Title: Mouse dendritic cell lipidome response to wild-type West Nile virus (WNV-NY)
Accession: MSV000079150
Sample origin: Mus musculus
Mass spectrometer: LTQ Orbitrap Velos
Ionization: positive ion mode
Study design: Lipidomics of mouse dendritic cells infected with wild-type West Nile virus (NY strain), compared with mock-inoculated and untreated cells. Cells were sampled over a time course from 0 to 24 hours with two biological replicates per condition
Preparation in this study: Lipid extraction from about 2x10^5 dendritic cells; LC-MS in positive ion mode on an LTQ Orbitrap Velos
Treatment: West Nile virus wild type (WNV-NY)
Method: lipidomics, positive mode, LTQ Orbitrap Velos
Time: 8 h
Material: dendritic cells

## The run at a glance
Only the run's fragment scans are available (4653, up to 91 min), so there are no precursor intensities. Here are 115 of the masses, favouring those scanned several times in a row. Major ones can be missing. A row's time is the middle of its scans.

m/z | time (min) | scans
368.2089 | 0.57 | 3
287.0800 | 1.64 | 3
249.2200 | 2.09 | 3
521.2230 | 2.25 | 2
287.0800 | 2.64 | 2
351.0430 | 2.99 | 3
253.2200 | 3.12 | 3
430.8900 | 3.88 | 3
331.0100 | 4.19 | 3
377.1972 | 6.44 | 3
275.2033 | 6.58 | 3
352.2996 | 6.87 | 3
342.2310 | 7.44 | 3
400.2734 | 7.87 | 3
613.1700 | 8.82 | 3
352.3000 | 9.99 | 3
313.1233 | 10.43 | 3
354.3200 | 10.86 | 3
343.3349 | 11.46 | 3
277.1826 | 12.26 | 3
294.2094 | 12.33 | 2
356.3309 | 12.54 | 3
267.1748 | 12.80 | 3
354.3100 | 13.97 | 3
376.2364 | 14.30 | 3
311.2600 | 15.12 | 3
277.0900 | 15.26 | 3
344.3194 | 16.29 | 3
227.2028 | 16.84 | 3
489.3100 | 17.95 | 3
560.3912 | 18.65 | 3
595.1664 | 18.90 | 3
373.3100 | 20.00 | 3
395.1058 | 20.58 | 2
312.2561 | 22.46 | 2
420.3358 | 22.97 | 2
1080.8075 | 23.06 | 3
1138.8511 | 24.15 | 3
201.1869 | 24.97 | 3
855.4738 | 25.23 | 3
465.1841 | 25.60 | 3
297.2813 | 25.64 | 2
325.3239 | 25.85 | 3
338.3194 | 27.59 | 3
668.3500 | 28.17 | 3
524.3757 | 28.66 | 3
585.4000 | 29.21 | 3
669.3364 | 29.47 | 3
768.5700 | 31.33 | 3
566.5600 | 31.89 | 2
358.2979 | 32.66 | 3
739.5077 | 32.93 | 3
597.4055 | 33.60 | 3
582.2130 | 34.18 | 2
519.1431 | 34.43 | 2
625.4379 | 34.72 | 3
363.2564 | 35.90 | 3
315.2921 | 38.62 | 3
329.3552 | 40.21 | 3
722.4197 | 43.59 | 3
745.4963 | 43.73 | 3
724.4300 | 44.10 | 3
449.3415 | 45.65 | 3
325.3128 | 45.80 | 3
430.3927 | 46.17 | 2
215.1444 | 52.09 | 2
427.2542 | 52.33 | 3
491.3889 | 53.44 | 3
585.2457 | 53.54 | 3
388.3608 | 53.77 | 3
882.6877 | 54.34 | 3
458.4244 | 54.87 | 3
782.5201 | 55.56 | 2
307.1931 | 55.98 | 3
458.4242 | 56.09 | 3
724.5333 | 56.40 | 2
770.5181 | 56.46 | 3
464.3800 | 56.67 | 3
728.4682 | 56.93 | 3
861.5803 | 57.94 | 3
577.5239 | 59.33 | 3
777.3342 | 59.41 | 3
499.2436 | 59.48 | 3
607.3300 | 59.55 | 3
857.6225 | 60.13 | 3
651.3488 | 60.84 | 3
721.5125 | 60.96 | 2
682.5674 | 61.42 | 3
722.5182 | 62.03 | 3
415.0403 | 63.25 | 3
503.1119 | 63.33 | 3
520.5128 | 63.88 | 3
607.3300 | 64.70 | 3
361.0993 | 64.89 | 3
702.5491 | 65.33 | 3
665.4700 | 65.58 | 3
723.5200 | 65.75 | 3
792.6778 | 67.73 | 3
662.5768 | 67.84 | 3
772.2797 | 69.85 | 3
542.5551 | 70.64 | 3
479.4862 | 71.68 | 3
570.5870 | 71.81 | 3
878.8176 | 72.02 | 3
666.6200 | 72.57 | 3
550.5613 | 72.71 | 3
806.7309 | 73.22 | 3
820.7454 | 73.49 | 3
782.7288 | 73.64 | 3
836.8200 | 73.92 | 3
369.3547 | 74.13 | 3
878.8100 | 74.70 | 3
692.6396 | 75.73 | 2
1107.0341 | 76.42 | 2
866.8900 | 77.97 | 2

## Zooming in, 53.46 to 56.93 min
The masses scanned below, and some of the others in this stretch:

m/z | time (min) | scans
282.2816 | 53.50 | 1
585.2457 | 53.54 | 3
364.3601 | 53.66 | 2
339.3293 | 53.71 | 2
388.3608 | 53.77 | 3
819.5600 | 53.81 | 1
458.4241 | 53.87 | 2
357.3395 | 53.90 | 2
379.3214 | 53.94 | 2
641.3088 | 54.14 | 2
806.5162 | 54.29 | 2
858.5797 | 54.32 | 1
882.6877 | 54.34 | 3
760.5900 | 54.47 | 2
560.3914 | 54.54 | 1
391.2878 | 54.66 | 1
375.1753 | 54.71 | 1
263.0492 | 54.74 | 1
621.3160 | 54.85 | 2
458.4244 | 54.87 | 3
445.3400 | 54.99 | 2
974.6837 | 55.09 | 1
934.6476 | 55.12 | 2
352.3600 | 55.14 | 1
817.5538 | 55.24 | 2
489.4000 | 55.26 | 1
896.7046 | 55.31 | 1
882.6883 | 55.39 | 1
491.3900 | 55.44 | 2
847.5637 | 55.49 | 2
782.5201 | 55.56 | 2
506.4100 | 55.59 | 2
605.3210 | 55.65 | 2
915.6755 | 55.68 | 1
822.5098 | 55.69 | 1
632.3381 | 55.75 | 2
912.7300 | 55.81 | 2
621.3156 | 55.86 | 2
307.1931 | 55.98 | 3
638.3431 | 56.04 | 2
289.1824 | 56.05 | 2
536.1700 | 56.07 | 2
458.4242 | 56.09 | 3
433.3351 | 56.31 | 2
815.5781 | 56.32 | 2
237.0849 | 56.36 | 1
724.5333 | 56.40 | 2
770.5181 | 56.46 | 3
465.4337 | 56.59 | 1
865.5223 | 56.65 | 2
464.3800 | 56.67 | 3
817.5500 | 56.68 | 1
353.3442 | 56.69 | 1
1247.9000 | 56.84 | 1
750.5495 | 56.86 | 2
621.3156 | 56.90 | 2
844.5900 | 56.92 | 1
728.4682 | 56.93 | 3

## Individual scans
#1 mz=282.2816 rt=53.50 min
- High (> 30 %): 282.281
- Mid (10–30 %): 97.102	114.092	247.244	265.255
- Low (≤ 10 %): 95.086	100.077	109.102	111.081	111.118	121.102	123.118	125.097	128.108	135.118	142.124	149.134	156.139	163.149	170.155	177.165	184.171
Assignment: The ion is C18H36NO+. (p = 1.00). Class: Fatty Acyls.
Annotated peaks: 282.281 precursor; 265.255 C18H33O+ (NH3 lost); 247.244 C18H31+ (H2O + NH3 lost); 184.171 C11H22NO+ (C7H14 lost); 170.155 C10H20NO+; 156.139 C9H18NO+; 149.134 C11H17+; 142.124 C8H16NO+; 135.118 C10H15+; 128.108 C7H14NO+; 125.097 C8H13O+; 123.118 C9H15+; 121.102 C9H13+; 114.092 C6H12NO+; 111.118 C8H15+; 111.081 C7H11O+; 109.102 C8H13+; 100.077 C5H10NO+; 97.102 C7H13+; 95.086 C7H11+

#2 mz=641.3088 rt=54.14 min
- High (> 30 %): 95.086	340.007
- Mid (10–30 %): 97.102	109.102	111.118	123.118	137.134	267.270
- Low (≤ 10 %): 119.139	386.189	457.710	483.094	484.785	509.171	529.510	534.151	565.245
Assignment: By mass alone: 137.134 C10H17+, 123.118 C9H15+, 111.118 C8H15+, 109.102 C8H13+, 97.102 C7H13+, 95.086 C7H11+.

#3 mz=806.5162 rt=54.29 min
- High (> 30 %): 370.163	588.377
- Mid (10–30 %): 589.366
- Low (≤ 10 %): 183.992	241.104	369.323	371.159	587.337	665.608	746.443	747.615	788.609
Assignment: Tentative composition C48H69N3NaO6+. This scan alone may not settle the call.

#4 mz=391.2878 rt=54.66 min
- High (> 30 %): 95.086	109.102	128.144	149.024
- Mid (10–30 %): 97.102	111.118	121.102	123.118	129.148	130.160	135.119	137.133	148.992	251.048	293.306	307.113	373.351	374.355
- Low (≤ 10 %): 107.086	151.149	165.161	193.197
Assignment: The ion is C24H39O4+. (p = 0.92).
Annotated peaks: 193.197 C14H25+; 151.149 C11H19+; 149.024 C8H5O3+; 137.133 C10H17+; 135.119 C10H15+; 123.118 C9H15+; 121.102 C9H13+; 111.118 C8H15+; 109.102 C8H13+; 107.086 C8H11+; 97.102 C7H13+; 95.086 C7H11+

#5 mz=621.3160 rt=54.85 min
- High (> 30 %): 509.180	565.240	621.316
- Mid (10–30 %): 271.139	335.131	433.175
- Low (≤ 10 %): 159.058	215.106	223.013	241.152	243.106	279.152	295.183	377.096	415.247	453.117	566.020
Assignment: The ion is C33H51O7P2+. This scan alone may not settle the call. Some main peaks are unassigned, so the spectrum may be mixed.

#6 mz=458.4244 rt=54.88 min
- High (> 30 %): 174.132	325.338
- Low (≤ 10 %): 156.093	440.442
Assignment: The ion is C27H56NO4+. This scan alone may not settle the call. Some main peaks are unassigned, so the spectrum may be mixed.

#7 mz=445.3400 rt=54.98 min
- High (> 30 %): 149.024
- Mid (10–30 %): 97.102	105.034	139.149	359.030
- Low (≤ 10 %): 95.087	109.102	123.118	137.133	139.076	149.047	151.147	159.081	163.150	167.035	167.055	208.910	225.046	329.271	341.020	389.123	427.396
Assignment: By mass alone: 139.149 C10H19+, 97.102 C7H13+, 95.087 C7H11+.

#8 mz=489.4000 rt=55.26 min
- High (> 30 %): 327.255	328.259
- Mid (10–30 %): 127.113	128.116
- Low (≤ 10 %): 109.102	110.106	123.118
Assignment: By mass alone: 127.113 C8H15O+, 109.102 C8H13+.

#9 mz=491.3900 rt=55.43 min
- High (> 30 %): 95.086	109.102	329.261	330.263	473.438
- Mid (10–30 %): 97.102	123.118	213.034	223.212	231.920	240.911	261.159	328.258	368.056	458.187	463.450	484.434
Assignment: By mass alone: 123.118 C9H15+, 109.102 C8H13+, 97.102 C7H13+, 95.086 C7H11+.

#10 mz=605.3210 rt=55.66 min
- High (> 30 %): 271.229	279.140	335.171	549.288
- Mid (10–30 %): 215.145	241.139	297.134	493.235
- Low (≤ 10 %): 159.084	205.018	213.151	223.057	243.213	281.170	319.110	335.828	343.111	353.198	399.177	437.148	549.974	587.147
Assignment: [M+H]+ of C33H50O6P2, probably Bis (2,4-di-tert-butylphenyl) pentaerythritol diphosphite, CC(C)(C)c1ccc(OP2OCC3(CO2)COP(Oc2ccc(C(C)(C)C)cc2C(C)(C)C)OC3)c(C(C)(C)C)c1. (p = 0.73). Class: Benzene and substituted derivatives. This scan alone may not settle the call.
Candidates for C33H50O6P2 [M+H]+, with the chance of each: Bis (2,4-di-tert-butylphenyl) pentaerythritol diphosphite, CC(C)(C)c1ccc(OP2OCC3(CO2)COP(Oc2ccc(C(C)(C)C)cc2C(C)(C)C)OC3)c(C(C)(C)C)c1: 0.73; other: 0.27
Annotated peaks: 279.140 C19H19O2+; 271.229 C16H31O3+; 243.213 C18H27+; 215.145 C15H19O+

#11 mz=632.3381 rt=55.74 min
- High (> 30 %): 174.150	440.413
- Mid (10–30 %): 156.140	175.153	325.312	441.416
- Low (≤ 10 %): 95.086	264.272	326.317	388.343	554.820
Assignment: By mass alone: 174.150 C9H20NO2+, 156.140 C9H18NO+.

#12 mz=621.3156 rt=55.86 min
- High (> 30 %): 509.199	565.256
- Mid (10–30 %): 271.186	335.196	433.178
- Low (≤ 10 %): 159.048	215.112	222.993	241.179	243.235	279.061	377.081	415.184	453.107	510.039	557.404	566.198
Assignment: The ion is C33H51O7P2+. This scan alone may not settle the call. Some main peaks are unassigned, so the spectrum may be mixed.

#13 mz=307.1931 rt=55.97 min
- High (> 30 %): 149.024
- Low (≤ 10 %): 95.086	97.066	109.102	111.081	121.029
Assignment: Ion C18H27O4+, likely [M+H]+ of C18H26O4; structure open. (p = 0.98). Class: Benzene and substituted derivatives.
Annotated peaks: 149.024 C8H5O3+

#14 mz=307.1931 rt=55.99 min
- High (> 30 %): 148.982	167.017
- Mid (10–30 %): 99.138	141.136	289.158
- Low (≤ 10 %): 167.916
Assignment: The ion is C18H27O4+. This scan alone may not settle the call. Some main peaks are unassigned, so the spectrum may be mixed.

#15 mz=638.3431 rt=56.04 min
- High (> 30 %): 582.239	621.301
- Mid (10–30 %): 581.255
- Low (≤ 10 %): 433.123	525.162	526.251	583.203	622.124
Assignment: Tentative composition C33H54NO7P2+. Another ion of the same compound would help confirm this. Some main peaks are unassigned, so the spectrum may be mixed.

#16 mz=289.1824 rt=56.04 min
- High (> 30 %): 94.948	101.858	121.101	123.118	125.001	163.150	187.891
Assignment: Tentative composition C18H25O3+. Another ion of the same compound would help confirm this.

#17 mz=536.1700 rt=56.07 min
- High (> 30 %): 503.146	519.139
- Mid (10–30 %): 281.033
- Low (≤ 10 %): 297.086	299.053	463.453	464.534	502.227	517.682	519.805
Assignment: Reads as siloxane background ion. This scan alone may not settle the call. (p = 0.93)

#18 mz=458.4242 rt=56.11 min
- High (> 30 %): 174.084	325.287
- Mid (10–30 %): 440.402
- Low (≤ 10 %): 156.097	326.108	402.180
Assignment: The ion is C27H56NO4+. This scan alone may not settle the call. Some main peaks are unassigned, so the spectrum may be mixed.

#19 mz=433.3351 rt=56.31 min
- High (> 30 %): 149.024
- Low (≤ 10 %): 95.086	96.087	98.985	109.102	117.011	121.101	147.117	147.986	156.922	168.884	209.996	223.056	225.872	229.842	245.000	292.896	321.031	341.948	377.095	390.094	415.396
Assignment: Formula candidates: C27H45O4+ 0.58. If right, neutral C27H44O4, [M+H]+.

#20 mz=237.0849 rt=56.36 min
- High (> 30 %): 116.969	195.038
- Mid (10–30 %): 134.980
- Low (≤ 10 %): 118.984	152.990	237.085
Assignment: Likely calcium adduct ion: CaC8H21O3S+. (p = 0.93)

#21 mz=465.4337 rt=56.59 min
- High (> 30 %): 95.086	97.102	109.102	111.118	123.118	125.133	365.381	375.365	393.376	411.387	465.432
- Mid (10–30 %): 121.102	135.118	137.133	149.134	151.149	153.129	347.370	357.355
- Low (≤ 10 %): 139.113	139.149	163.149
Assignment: Tentative composition C30H57O3+. (p = 0.58).
Annotated peaks: 465.432 precursor; 411.387 C26H51O3+ (C4H6 lost); 393.376 C26H49O2+ (C4H8O lost); 375.365 C26H47O+ (C4H10O2 lost); 365.381 C25H49O+; 347.370 C25H47+; 163.149 C12H19+; 153.129 C10H17O+; 151.149 C11H19+; 149.134 C11H17+; 139.149 C10H19+; 139.113 C9H15O+; 137.133 C10H17+; 135.118 C10H15+; 125.133 C9H17+; 123.118 C9H15+; 121.102 C9H13+; 111.118 C8H15+; 109.102 C8H13+; 97.102 C7H13+; 95.086 C7H11+

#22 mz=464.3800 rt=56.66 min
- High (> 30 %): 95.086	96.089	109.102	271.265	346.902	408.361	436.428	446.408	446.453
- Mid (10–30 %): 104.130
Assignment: By mass alone: 109.102 C8H13+, 95.086 C7H11+.

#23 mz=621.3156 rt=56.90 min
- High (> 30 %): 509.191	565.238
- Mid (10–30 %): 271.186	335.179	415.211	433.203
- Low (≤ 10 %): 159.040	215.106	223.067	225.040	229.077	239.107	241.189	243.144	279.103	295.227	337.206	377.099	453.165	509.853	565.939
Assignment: The ion is C33H51O7P2+. This scan alone may not settle the call.

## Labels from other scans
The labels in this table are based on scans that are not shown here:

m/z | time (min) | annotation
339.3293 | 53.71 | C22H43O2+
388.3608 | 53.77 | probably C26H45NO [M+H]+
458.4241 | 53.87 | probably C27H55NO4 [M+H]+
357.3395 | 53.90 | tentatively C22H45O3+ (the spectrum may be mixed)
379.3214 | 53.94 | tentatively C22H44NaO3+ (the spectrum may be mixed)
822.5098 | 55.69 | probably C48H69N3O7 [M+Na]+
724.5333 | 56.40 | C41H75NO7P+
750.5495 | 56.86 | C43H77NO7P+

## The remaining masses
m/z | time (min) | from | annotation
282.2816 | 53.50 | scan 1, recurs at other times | C18H36NO+ (perhaps background, or a peak's tail)
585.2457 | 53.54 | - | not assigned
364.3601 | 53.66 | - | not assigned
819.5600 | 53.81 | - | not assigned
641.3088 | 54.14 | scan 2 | not assigned
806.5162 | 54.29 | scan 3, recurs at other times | tentatively C48H69N3NaO6+ (perhaps background, or a peak's tail)
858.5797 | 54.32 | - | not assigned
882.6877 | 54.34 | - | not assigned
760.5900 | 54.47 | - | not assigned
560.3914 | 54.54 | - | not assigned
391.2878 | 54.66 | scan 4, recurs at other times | C24H39O4+ (perhaps background, or a peak's tail)
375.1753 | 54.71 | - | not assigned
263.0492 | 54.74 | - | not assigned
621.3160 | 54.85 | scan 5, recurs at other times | probably C33H51O7P2+ (the spectrum may be mixed) (perhaps background, or a peak's tail)
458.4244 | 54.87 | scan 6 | probably C27H56NO4+ (the spectrum may be mixed)
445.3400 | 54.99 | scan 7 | not assigned
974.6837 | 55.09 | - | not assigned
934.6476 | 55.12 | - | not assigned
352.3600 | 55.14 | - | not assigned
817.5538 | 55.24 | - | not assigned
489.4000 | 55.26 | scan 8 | not assigned
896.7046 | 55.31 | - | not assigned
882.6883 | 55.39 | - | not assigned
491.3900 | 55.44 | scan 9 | not assigned
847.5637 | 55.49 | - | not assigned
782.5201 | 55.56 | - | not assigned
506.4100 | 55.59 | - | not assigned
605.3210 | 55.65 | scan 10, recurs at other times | likely Bis (2,4-di-tert-butylphenyl) pentaerythritol diphosphite, C33H50O6P2 [M+H]+, usually a lab contaminant (perhaps background, or a peak's tail)
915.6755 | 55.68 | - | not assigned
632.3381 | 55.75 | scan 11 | not assigned
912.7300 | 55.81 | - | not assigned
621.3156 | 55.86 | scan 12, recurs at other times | probably C33H51O7P2+ (the spectrum may be mixed) (perhaps background, or a peak's tail)
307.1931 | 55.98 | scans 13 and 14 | probably C18H26O4 [M+H]+
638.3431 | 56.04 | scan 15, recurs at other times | tentatively C33H54NO7P2+ (the spectrum may be mixed) (perhaps background, or a peak's tail)
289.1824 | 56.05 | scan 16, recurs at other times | tentatively C18H25O3+ (perhaps background, or a peak's tail)
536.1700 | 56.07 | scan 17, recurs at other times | probably a siloxane background ion (perhaps background, or a peak's tail)
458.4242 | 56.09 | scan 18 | probably C27H56NO4+ (the spectrum may be mixed)
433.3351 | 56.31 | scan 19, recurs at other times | not assigned (perhaps background, or a peak's tail)
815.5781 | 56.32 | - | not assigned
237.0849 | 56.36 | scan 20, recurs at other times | probably a calcium adduct ion (perhaps background, or a peak's tail)
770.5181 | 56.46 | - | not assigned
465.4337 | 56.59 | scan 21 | tentatively C30H57O3+
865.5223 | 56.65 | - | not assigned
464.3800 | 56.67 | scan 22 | not assigned
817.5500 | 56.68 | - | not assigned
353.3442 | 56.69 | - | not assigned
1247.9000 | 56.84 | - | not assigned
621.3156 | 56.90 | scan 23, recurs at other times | probably C33H51O7P2+ (perhaps background, or a peak's tail)
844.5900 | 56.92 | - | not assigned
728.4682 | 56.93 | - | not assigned